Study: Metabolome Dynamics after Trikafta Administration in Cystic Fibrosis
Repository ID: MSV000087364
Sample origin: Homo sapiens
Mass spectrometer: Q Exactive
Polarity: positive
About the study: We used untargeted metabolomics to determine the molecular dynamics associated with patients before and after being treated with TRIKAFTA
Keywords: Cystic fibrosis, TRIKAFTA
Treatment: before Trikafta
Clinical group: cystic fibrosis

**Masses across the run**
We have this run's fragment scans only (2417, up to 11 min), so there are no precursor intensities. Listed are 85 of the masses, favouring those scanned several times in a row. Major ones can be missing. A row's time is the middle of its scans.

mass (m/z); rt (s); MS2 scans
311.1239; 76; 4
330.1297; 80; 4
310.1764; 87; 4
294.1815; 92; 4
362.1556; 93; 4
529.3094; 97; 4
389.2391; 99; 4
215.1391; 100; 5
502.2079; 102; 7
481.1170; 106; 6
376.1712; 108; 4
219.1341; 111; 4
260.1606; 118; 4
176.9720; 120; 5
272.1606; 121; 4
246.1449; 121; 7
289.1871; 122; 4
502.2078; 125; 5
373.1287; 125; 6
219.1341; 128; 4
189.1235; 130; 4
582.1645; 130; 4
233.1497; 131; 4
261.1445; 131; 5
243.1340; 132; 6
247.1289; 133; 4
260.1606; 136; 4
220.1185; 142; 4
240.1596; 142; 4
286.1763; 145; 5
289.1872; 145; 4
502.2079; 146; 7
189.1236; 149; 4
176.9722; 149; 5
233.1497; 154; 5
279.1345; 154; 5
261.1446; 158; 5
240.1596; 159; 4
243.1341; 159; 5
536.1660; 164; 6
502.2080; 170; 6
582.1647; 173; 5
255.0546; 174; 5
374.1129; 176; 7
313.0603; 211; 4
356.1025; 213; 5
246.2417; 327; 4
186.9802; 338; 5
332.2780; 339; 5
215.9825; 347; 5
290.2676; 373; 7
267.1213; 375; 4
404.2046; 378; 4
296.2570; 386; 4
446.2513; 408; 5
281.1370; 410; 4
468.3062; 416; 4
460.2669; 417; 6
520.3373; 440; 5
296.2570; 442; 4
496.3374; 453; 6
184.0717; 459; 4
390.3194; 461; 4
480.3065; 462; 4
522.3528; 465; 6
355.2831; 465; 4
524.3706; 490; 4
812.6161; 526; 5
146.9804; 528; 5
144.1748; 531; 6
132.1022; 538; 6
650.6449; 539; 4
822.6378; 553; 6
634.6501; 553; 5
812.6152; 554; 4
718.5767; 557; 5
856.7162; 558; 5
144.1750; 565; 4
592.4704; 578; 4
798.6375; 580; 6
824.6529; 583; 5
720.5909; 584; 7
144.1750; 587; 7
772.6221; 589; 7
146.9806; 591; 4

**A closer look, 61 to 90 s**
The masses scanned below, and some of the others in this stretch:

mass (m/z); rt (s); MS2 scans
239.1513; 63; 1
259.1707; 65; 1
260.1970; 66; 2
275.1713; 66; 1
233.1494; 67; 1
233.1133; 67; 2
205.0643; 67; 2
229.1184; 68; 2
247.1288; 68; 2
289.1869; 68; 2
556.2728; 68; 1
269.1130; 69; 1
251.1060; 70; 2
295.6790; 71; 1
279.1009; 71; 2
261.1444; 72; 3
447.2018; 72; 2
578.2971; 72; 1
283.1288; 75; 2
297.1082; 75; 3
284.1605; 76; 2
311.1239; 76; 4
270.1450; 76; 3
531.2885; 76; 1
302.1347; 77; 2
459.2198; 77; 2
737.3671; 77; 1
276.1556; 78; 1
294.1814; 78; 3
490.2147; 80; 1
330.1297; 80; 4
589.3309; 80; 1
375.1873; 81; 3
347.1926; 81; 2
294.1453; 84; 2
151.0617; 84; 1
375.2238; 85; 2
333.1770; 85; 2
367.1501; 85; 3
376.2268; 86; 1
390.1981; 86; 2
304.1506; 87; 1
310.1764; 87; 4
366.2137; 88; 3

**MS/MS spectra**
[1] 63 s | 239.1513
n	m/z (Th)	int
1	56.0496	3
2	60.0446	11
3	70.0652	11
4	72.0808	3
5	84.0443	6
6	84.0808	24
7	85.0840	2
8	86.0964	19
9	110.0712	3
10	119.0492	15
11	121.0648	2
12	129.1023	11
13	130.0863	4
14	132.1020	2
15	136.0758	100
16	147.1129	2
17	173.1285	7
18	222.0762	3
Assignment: Low-mass fragments fit 86.0964 C5H12N+, 84.0808 C5H10N+, 84.0443 C4H6NO+, 70.0652 C4H8N+, 60.0446 C2H6NO+. Possible markers: 86.0964 (leucine or isoleucine immonium), 84.0808 (lysine or pipecolate immonium).

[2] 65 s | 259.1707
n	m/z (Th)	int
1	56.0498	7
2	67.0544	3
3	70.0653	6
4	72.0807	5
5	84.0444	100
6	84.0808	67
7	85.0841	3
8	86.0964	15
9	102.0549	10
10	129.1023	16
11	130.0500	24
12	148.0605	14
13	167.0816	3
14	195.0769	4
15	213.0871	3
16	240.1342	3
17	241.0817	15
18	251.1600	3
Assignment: Low-mass fragments fit 70.0653 C4H8N+, 56.0498 C3H6N+.

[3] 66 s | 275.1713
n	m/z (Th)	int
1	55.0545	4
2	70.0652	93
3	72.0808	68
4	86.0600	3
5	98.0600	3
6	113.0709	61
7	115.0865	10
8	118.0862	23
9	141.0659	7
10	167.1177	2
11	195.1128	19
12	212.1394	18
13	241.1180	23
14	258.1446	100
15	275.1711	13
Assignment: [M+H]+ of C11H22N4O4; probably CC(C)C(NC(=O)C(N)CCCNC(N)=O)C(=O)O or a near isomer. Confidence 0.75. Likely class: Carboxylic acids and derivatives.
Annotated peaks:
  70.0652 = C4H8N+
  72.0808 = C4H10N+
  113.0709 = C5H9N2O+ loss of C6H14N2O3
  115.0865 = C5H11N2O+ loss of C6H12N2O3
  118.0862 = C5H12NO2+ loss of C6H11N3O2
  141.0659 = C6H9N2O2+ loss of C5H14N2O2
  195.1128 = C10H15N2O2+
  212.1394 = C10H18N3O2+ loss of CH5NO2
  258.1446 = C11H20N3O4+ loss of NH3
  275.1711 = precursor

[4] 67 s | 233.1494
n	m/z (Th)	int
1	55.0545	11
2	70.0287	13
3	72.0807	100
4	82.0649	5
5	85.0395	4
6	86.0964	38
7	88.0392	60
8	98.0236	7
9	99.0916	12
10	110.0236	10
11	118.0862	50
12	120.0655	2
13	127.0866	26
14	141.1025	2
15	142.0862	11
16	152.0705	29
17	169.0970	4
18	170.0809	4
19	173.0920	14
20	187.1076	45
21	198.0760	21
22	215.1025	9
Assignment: C10H21N2O4+; most likely C10H20N2O4 as [M+H]+. No structure assigned. Confidence 0.89.
Annotated peaks:
  55.0545 = C4H7+ loss of C6H14N2O4
  70.0287 = C3H4NO+ loss of C7H17NO3
  72.0807 = C4H10N+ loss of C6H11NO4
  82.0649 = C5H8N+ loss of C5H13NO4
  86.0964 = C5H12N+ loss of C5H9NO4
  88.0392 = C3H6NO2+ loss of C7H15NO2
  98.0236 = C4H4NO2+
  99.0916 = C5H11N2+ loss of C5H10O4
  110.0236 = C5H4NO2+
  118.0862 = C5H12NO2+ loss of C5H9NO2
  127.0866 = C6H11N2O+ loss of C4H10O3
  142.0862 = C7H12NO2+ loss of C3H9NO2
  152.0705 = C8H10NO2+
  169.0970 = C8H13N2O2+
  173.0920 = C7H13N2O3+ loss of C3H8O
  187.1076 = C8H15N2O3+ loss of C2H6O

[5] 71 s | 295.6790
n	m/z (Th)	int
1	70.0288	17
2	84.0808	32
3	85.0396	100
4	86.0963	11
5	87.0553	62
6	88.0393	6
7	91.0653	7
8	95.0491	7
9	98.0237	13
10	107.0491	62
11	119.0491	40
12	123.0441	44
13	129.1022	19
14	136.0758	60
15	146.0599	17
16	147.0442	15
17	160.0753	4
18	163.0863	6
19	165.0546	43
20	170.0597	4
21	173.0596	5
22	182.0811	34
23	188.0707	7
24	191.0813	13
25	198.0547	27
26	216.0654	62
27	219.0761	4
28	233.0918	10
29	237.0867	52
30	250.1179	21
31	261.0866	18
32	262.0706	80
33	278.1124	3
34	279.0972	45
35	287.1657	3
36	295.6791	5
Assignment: Low-mass fragments fit 88.0393 C3H6NO2+, 87.0553 C3H7N2O+, 86.0963 C5H12N+, 85.0396 C3H5N2O+, 84.0808 C5H10N+, 70.0288 C3H4NO+. Possible markers: 84.0808 (lysine or pipecolate immonium).

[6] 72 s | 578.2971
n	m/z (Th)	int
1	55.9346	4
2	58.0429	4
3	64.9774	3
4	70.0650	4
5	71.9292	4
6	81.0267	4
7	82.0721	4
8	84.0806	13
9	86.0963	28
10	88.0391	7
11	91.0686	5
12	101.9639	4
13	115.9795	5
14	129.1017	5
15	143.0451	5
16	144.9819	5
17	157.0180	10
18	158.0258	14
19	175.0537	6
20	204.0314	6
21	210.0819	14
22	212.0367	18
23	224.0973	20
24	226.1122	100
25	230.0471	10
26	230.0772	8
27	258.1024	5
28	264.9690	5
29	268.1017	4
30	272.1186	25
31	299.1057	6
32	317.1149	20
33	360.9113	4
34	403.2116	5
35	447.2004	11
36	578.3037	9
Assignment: Tentative composition C23H42N7O10+. The selected precursor is its M+2 isotope peak. Confidence 0.72.

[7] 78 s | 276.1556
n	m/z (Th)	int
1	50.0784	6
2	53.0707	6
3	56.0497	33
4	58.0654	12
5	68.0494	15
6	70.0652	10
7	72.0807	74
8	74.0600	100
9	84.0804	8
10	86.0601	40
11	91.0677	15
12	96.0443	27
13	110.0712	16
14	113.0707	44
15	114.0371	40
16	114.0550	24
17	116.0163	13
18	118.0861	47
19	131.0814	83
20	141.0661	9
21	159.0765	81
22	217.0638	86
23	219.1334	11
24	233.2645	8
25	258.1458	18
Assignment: C11H22N3O5+; most likely C11H21N3O5 as [M+H]+. No structure assigned. Confidence 0.81. Likely class: Carboxylic acids and derivatives.
Possible structures for C11H21N3O5 [M+H]+ (probability):
  Thr-Gly-Val, CC(C)C(NC(=O)CNC(=O)C(N)C(C)O)C(=O)O, p=0.12
  Gly-Thr-Val, CC(C)C(NC(=O)C(NC(=O)CN)C(C)O)C(=O)O, p=0.07
  CCCC(NC(=O)CNC(=O)C(N)C(C)O)C(=O)O (in silico), p=0.04
  not listed, p=0.77
Annotated peaks:
  56.0497 = C3H6N+
  58.0654 = C3H8N+
  68.0494 = C4H6N+
  70.0652 = C4H8N+
  72.0807 = C4H10N+
  74.0600 = C3H8NO+
  84.0804 = C5H10N+ loss of C6H12N2O5
  86.0601 = C4H8NO+ loss of C7H14N2O4
  96.0443 = C5H6NO+ loss of C6H16N2O4
  110.0712 = C5H8N3+ loss of C6H14O5
  113.0707 = C5H9N2O+ loss of C6H13NO4
  114.0550 = C5H8NO2+ loss of C6H14N2O3
  118.0861 = C5H12NO2+ loss of C6H10N2O3
  131.0814 = C5H11N2O2+ loss of C6H11NO3
  141.0661 = C6H9N2O2+ loss of C5H13NO3
  159.0765 = C6H11N2O3+ loss of C5H11NO2
  219.1334 = C9H19N2O4+ loss of C2H3NO
  258.1458 = C11H20N3O4+ loss of H2O

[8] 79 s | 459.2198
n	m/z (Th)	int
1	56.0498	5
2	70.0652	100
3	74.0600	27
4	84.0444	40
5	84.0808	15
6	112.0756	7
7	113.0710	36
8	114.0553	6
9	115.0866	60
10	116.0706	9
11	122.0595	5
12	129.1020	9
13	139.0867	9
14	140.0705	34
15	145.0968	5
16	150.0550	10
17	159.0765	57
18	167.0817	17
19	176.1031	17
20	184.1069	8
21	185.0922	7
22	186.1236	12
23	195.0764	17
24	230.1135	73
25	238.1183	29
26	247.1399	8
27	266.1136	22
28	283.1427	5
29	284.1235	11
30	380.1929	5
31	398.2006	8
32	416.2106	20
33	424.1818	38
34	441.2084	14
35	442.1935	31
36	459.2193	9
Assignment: The ion is C18H31N6O8+. Confidence 0.95.
Annotated peaks:
  56.0498 = C3H6N+
  70.0652 = C4H8N+
  74.0600 = C3H8NO+
  84.0444 = C4H6NO+
  84.0808 = C5H10N+
  112.0756 = C6H10NO+
  113.0710 = C5H9N2O+
  114.0553 = C5H8NO2+
  115.0866 = C5H11N2O+
  116.0706 = C5H10NO2+
  122.0595 = C7H8NO+
  129.1020 = C6H13N2O+
  139.0867 = C7H11N2O+
  140.0705 = C7H10NO2+
  145.0968 = C6H13N2O2+
  150.0550 = C8H8NO2+
  159.0765 = C6H11N2O3+
  167.0817 = C8H11N2O2+
  176.1031 = C6H14N3O3+
  185.0922 = C8H13N2O3+
  186.1236 = C8H16N3O2+
  195.0764 = C9H11N2O3+
  230.1135 = C9H16N3O4+
  238.1183 = C11H16N3O3+
  247.1399 = C9H19N4O4+
  266.1136 = C12H16N3O4+ loss of C6H15N3O4
  284.1235 = C12H18N3O5+ loss of C6H13N3O3
  380.1929 = C17H26N5O5+ loss of CH5NO3
  398.2006 = C17H28N5O6+ loss of CH3NO2
  416.2106 = C17H30N5O7+ loss of HNCO
  424.1818 = C18H26N5O7+ loss of H2O + NH3
  441.2084 = C18H29N6O7+ loss of H2O
  442.1935 = C18H28N5O8+ loss of NH3
  459.2193 = precursor

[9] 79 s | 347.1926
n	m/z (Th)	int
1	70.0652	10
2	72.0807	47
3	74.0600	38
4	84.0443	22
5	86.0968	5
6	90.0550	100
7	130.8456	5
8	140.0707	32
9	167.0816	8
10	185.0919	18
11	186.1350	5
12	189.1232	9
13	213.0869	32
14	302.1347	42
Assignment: The ion is C14H27N4O6+. Confidence 0.94.
Annotated peaks:
  70.0652 = C4H8N+
  72.0807 = C4H10N+
  74.0600 = C3H8NO+
  84.0443 = C4H6NO+
  86.0968 = C5H12N+
  90.0550 = C3H8NO2+
  140.0707 = C7H10NO2+
  167.0816 = C8H11N2O2+ loss of C6H16N2O4
  185.0919 = C8H13N2O3+ loss of C6H14N2O3
  189.1232 = C8H17N2O3+ loss of C6H10N2O3
  213.0869 = C9H13N2O4+ loss of C5H14N2O2
  302.1347 = C12H20N3O6+ loss of C2H7N

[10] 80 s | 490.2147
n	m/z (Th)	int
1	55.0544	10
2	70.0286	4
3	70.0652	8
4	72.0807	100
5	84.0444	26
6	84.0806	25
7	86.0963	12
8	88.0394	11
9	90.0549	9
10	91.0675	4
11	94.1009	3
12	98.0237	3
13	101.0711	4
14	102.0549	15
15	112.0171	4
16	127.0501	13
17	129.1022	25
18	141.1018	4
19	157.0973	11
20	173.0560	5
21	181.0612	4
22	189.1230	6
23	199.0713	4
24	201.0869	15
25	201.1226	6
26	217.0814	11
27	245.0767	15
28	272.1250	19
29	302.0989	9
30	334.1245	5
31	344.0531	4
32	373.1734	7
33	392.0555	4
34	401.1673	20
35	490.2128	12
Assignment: C19H32N5O10+; most likely C19H31N5O10 as [M+H]+. No structure assigned. Confidence 0.99.
Possible structures for C19H31N5O10 [M+H]+ (probability):
  CC(NC(=O)C(CCC(=O)O)NC(=O)C(CC(=O)O)NC(=O)CNC(=O)C(N)C(C)C)C(=O)O (in silico), p=0.21
  not listed, p=0.79
Annotated peaks:
  55.0544 = C4H7+
  70.0652 = C4H8N+
  72.0807 = C4H10N+
  84.0444 = C4H6NO+
  84.0806 = C5H10N+
  86.0963 = C5H12N+
  88.0394 = C3H6NO2+
  90.0549 = C3H8NO2+
  101.0711 = C4H9N2O+
  102.0549 = C4H8NO2+
  127.0501 = C5H7N2O2+
  129.1022 = C6H13N2O+
  141.1018 = C7H13N2O+
  157.0973 = C7H13N2O2+
  173.0560 = C6H9N2O4+
  181.0612 = C8H9N2O3+
  189.1230 = C8H17N2O3+
  201.0869 = C8H13N2O4+
  201.1226 = C9H17N2O3+
  217.0814 = C8H13N2O5+
  245.0767 = C9H13N2O6+
  272.1250 = C11H18N3O5+
  302.0989 = C11H16N3O7+ loss of C8H16N2O3
  334.1245 = C12H20N3O8+ loss of C7H12N2O2
  373.1734 = C15H25N4O7+ loss of C4H7NO3
  401.1673 = C16H25N4O8+ loss of C3H7NO2
  490.2128 = precursor

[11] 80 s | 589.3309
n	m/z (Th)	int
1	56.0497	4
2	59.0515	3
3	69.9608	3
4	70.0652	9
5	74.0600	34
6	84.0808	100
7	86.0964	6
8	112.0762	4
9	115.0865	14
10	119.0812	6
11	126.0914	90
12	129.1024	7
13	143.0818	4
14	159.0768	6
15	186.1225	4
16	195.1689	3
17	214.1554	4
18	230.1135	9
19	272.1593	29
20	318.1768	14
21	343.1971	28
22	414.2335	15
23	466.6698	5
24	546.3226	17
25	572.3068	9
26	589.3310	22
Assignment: Neutral losses: HNCO to 546.3226. Low-mass fragments fit 115.0865 C5H11N2O+, 86.0964 C5H12N+, 84.0808 C5H10N+, 74.0600 C3H8NO+, 70.0652 C4H8N+. Possible markers: 84.0808 (lysine or pipecolate immonium). Formula candidates: C28H49N2O11+, score 0.14.

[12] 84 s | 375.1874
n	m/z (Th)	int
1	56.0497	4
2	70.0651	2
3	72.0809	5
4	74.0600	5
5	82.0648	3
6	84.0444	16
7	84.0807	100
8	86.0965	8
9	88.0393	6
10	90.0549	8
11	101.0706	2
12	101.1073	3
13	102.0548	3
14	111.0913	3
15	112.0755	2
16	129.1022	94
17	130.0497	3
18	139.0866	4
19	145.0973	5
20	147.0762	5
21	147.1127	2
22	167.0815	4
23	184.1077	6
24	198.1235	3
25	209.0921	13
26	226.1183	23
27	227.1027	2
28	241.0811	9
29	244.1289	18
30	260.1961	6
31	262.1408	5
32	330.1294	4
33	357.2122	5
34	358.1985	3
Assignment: C15H27N4O7+; most likely C15H26N4O7 as [M+H]+. No structure assigned. Confidence 0.95.
Annotated peaks:
  56.0497 = C3H6N+
  72.0809 = C4H10N+
  74.0600 = C3H8NO+
  84.0444 = C4H6NO+
  84.0807 = C5H10N+
  86.0965 = C5H12N+
  88.0393 = C3H6NO2+
  90.0549 = C3H8NO2+
  129.1022 = C6H13N2O+
  139.0866 = C7H11N2O+
  145.0973 = C6H13N2O2+
  147.0762 = C5H11N2O3+
  184.1077 = C8H14N3O2+ loss of C7H13NO5
  209.0921 = C10H13N2O3+ loss of C5H14N2O4
  226.1183 = C10H16N3O3+ loss of C5H11NO4
  241.0811 = C10H13N2O5+ loss of C5H14N2O2
  244.1289 = C10H18N3O4+ loss of C5H9NO3
  260.1961 = C12H26N3O3+ loss of C3HNO4
  262.1408 = C10H20N3O5+ loss of C5H7NO2
  330.1294 = C13H20N3O7+ loss of C2H7N

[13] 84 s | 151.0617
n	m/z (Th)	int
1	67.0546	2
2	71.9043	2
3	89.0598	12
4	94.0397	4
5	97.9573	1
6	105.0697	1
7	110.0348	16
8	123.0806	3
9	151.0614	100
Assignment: Tentative composition C6H7N4O+. Confidence 0.67.
Annotated peaks:
  94.0397 = C4H4N3+ loss of C2H3NO
  110.0348 = C4H4N3O+ loss of C2H3N
  151.0614 = precursor

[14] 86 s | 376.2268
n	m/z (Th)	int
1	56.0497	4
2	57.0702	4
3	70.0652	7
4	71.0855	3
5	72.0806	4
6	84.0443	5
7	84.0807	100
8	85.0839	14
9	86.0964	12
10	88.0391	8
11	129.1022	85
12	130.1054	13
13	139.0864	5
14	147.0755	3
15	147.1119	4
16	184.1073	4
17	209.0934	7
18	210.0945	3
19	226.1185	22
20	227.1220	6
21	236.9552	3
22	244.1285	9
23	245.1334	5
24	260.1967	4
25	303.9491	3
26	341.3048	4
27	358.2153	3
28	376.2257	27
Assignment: C16H31N4O6+; most likely C16H30N4O6 as [M+H]+. No structure assigned. The selected precursor is its M+1 isotope peak. Confidence 0.77.

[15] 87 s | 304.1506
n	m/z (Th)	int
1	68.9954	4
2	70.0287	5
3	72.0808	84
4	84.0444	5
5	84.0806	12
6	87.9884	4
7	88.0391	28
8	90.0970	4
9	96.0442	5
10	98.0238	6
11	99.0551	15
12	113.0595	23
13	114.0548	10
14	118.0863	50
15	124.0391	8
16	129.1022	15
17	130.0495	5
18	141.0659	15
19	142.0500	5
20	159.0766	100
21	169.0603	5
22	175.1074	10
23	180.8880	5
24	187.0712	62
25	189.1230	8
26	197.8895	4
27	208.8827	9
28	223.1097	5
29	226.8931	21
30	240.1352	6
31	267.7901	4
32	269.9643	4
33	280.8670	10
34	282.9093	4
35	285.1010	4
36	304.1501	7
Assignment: C12H22N3O6+; most likely C12H21N3O6 as [M+H]+. No structure assigned. Confidence 0.99.
Possible structures for C12H21N3O6 [M+H]+ (probability):
  Asp-Ala-Val, CC(NC(=O)C(N)CC(=O)O)C(=O)NC(C(=O)O)C(C)C, p=0.26
  not listed, p=0.74
Annotated peaks:
  70.0287 = C3H4NO+
  72.0808 = C4H10N+
  84.0444 = C4H6NO+
  84.0806 = C5H10N+
  88.0391 = C3H6NO2+
  96.0442 = C5H6NO+
  98.0238 = C4H4NO2+
  99.0551 = C4H7N2O+
  113.0595 = C6H9O2+ loss of C6H13N3O4
  114.0548 = C5H8NO2+ loss of C7H14N2O4
  118.0863 = C5H12NO2+ loss of C7H10N2O4
  124.0391 = C6H6NO2+ loss of C6H16N2O4
  129.1022 = C6H13N2O+ loss of C6H9NO5
  130.0495 = C5H8NO3+ loss of C7H14N2O3
  141.0659 = C6H9N2O2+ loss of C6H13NO4
  142.0500 = C6H8NO3+ loss of C6H14N2O3
  159.0766 = C6H11N2O3+ loss of C6H11NO3
  169.0603 = C7H9N2O3+ loss of C5H13NO3
  175.1074 = C7H15N2O3+ loss of C5H7NO3
  187.0712 = C7H11N2O4+ loss of C5H11NO2
  189.1230 = C8H17N2O3+ loss of C4H5NO3
  240.1352 = C11H18N3O3+ loss of CH2O2 + H2O
  304.1501 = precursor

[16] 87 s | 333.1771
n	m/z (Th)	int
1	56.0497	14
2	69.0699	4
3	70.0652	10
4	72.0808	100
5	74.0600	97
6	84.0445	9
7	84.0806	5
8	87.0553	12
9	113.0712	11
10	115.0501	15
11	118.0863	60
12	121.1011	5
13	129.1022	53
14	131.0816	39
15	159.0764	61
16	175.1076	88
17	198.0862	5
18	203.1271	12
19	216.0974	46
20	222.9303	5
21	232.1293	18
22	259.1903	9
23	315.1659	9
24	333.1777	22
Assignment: C13H25N4O6+; most likely C13H24N4O6 as [M+H]+. No structure assigned. Confidence 1.00. Likely class: Polypeptides.
Possible structures for C13H24N4O6 [M+H]+ (probability):
  CC(C)C(NC(=O)CNC(=O)CNC(=O)C(N)C(C)O)C(=O)O (in silico), p=0.23
  not listed, p=0.77
Annotated peaks:
  56.0497 = C3H6N+
  70.0652 = C4H8N+
  72.0808 = C4H10N+
  74.0600 = C3H8NO+
  84.0445 = C4H6NO+
  84.0806 = C5H10N+
  87.0553 = C3H7N2O+
  113.0712 = C5H9N2O+
  115.0501 = C4H7N2O2+
  118.0863 = C5H12NO2+
  121.1011 = C9H13+
  129.1022 = C6H13N2O+
  131.0816 = C5H11N2O2+
  159.0764 = C6H11N2O3+ loss of C7H14N2O3
  175.1076 = C7H15N2O3+ loss of C6H10N2O3
  198.0862 = C8H12N3O3+ loss of C5H13NO3
  203.1271 = C10H19O4+ loss of C3H6N4O2
  216.0974 = C8H14N3O4+ loss of C5H11NO2
  232.1293 = C9H18N3O4+ loss of C4H7NO2
  315.1659 = C13H23N4O5+ loss of H2O
  333.1777 = precursor

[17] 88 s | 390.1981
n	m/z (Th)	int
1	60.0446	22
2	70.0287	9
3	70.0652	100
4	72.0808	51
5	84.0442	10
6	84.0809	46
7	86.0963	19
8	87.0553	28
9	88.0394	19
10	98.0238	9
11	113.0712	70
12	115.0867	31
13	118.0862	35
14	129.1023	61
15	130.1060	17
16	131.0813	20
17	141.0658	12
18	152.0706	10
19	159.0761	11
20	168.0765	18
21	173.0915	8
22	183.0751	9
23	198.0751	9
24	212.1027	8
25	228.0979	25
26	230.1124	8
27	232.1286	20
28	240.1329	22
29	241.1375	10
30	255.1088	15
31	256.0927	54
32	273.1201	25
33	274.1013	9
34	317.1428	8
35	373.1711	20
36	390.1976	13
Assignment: C15H28N5O7+; most likely C15H27N5O7 as [M+H]+. No structure assigned. Confidence 0.98. Likely class: Carboxylic acids and derivatives.
Possible structures for C15H27N5O7 [M+H]+ (probability):
  CC(C)C(NC(=O)C(CCCNC(N)=O)NC(=O)C(N)CC(=O)O)C(=O)O (in silico), p=0.12
  not listed, p=0.88
Annotated peaks:
  60.0446 = C2H6NO+
  70.0287 = C3H4NO+
  70.0652 = C4H8N+
  72.0808 = C4H10N+
  84.0442 = C4H6NO+
  84.0809 = C5H10N+
  86.0963 = C5H12N+
  87.0553 = C3H7N2O+
  88.0394 = C3H6NO2+
  98.0238 = C4H4NO2+
  113.0712 = C5H9N2O+
  115.0867 = C5H11N2O+
  118.0862 = C5H12NO2+
  129.1023 = C6H13N2O+
  131.0813 = C5H11N2O2+
  141.0658 = C6H9N2O2+
  152.0706 = C8H10NO2+
  159.0761 = C6H11N2O3+
  168.0765 = C7H10N3O2+
  173.0915 = C7H13N2O3+
  198.0751 = C9H12NO4+ loss of C6H16N4O3
  212.1027 = C9H14N3O3+ loss of C6H14N2O4
  228.0979 = C9H14N3O4+ loss of C6H14N2O3
  230.1124 = C9H16N3O4+ loss of C6H12N2O3
  232.1286 = C9H18N3O4+ loss of C6H10N2O3
  240.1329 = C11H18N3O3+ loss of C4H10N2O4
  255.1088 = C10H15N4O4+ loss of C5H13NO3
  256.0927 = C10H14N3O5+ loss of C5H14N2O2
  273.1201 = C10H17N4O5+ loss of C5H11NO2
  274.1013 = C10H16N3O6+ loss of C5H12N2O
  317.1428 = C12H21N4O6+ loss of C3H7NO
  373.1711 = C15H25N4O7+ loss of NH3
  390.1976 = precursor

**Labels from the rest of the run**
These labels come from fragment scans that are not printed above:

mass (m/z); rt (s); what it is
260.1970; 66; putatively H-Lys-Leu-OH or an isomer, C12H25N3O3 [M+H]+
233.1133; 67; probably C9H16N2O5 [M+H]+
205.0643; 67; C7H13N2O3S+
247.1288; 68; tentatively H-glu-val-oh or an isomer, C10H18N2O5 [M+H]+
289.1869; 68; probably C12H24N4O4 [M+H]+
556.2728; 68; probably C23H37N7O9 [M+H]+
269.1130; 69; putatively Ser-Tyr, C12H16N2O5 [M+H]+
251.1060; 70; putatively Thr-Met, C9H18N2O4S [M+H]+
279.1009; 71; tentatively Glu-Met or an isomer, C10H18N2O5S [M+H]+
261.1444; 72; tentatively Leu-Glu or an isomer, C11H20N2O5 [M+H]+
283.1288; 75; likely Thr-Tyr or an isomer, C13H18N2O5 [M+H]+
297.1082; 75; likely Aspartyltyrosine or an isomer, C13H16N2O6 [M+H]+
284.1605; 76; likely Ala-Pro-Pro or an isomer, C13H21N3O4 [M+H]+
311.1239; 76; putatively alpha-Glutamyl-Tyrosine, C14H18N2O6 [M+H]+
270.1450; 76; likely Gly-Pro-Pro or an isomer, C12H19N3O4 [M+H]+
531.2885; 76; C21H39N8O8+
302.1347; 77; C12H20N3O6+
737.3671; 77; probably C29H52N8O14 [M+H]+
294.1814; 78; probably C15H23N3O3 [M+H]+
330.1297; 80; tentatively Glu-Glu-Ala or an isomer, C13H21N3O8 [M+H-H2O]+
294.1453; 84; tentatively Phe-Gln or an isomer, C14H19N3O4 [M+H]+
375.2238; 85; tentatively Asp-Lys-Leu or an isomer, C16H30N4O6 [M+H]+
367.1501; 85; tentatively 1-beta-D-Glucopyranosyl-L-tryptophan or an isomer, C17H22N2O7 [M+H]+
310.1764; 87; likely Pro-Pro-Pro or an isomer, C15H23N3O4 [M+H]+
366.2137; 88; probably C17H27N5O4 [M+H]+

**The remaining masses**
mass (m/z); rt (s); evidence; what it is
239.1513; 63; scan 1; not assigned
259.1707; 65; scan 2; not assigned
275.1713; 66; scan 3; likely CC(C)C(NC(=O)C(N)CCCNC(N)=O)C(=O)O or an isomer, C11H22N4O4 [M+H]+
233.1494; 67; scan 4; probably C10H20N2O4 [M+H]+
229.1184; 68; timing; probably [M+H-H2O]+ of the molecule that gives 247.1288 (tentatively H-glu-val-oh or an isomer)
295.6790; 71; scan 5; not assigned
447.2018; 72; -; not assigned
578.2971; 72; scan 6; perhaps an isotope peak of C23H42N7O10+
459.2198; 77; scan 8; C18H31N6O8+
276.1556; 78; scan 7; probably C11H21N3O5 [M+H]+
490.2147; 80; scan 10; probably C19H31N5O10 [M+H]+
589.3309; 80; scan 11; not assigned
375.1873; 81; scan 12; probably C15H26N4O7 [M+H]+
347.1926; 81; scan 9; C14H27N4O6+
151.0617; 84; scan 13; tentatively C6H7N4O+
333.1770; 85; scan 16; probably C13H24N4O6 [M+H]+
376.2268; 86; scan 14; perhaps an isotope peak of C16H31N4O6+
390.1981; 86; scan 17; probably C15H27N5O7 [M+H]+
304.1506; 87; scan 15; probably C12H21N3O6 [M+H]+

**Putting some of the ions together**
- At 68 s, 2 masses probably come from one molecule, tentatively H-glu-val-oh or an isomer (C10H18N2O5): 247.1288 [M+H]+ and 229.1184 [M+H-H2O]+.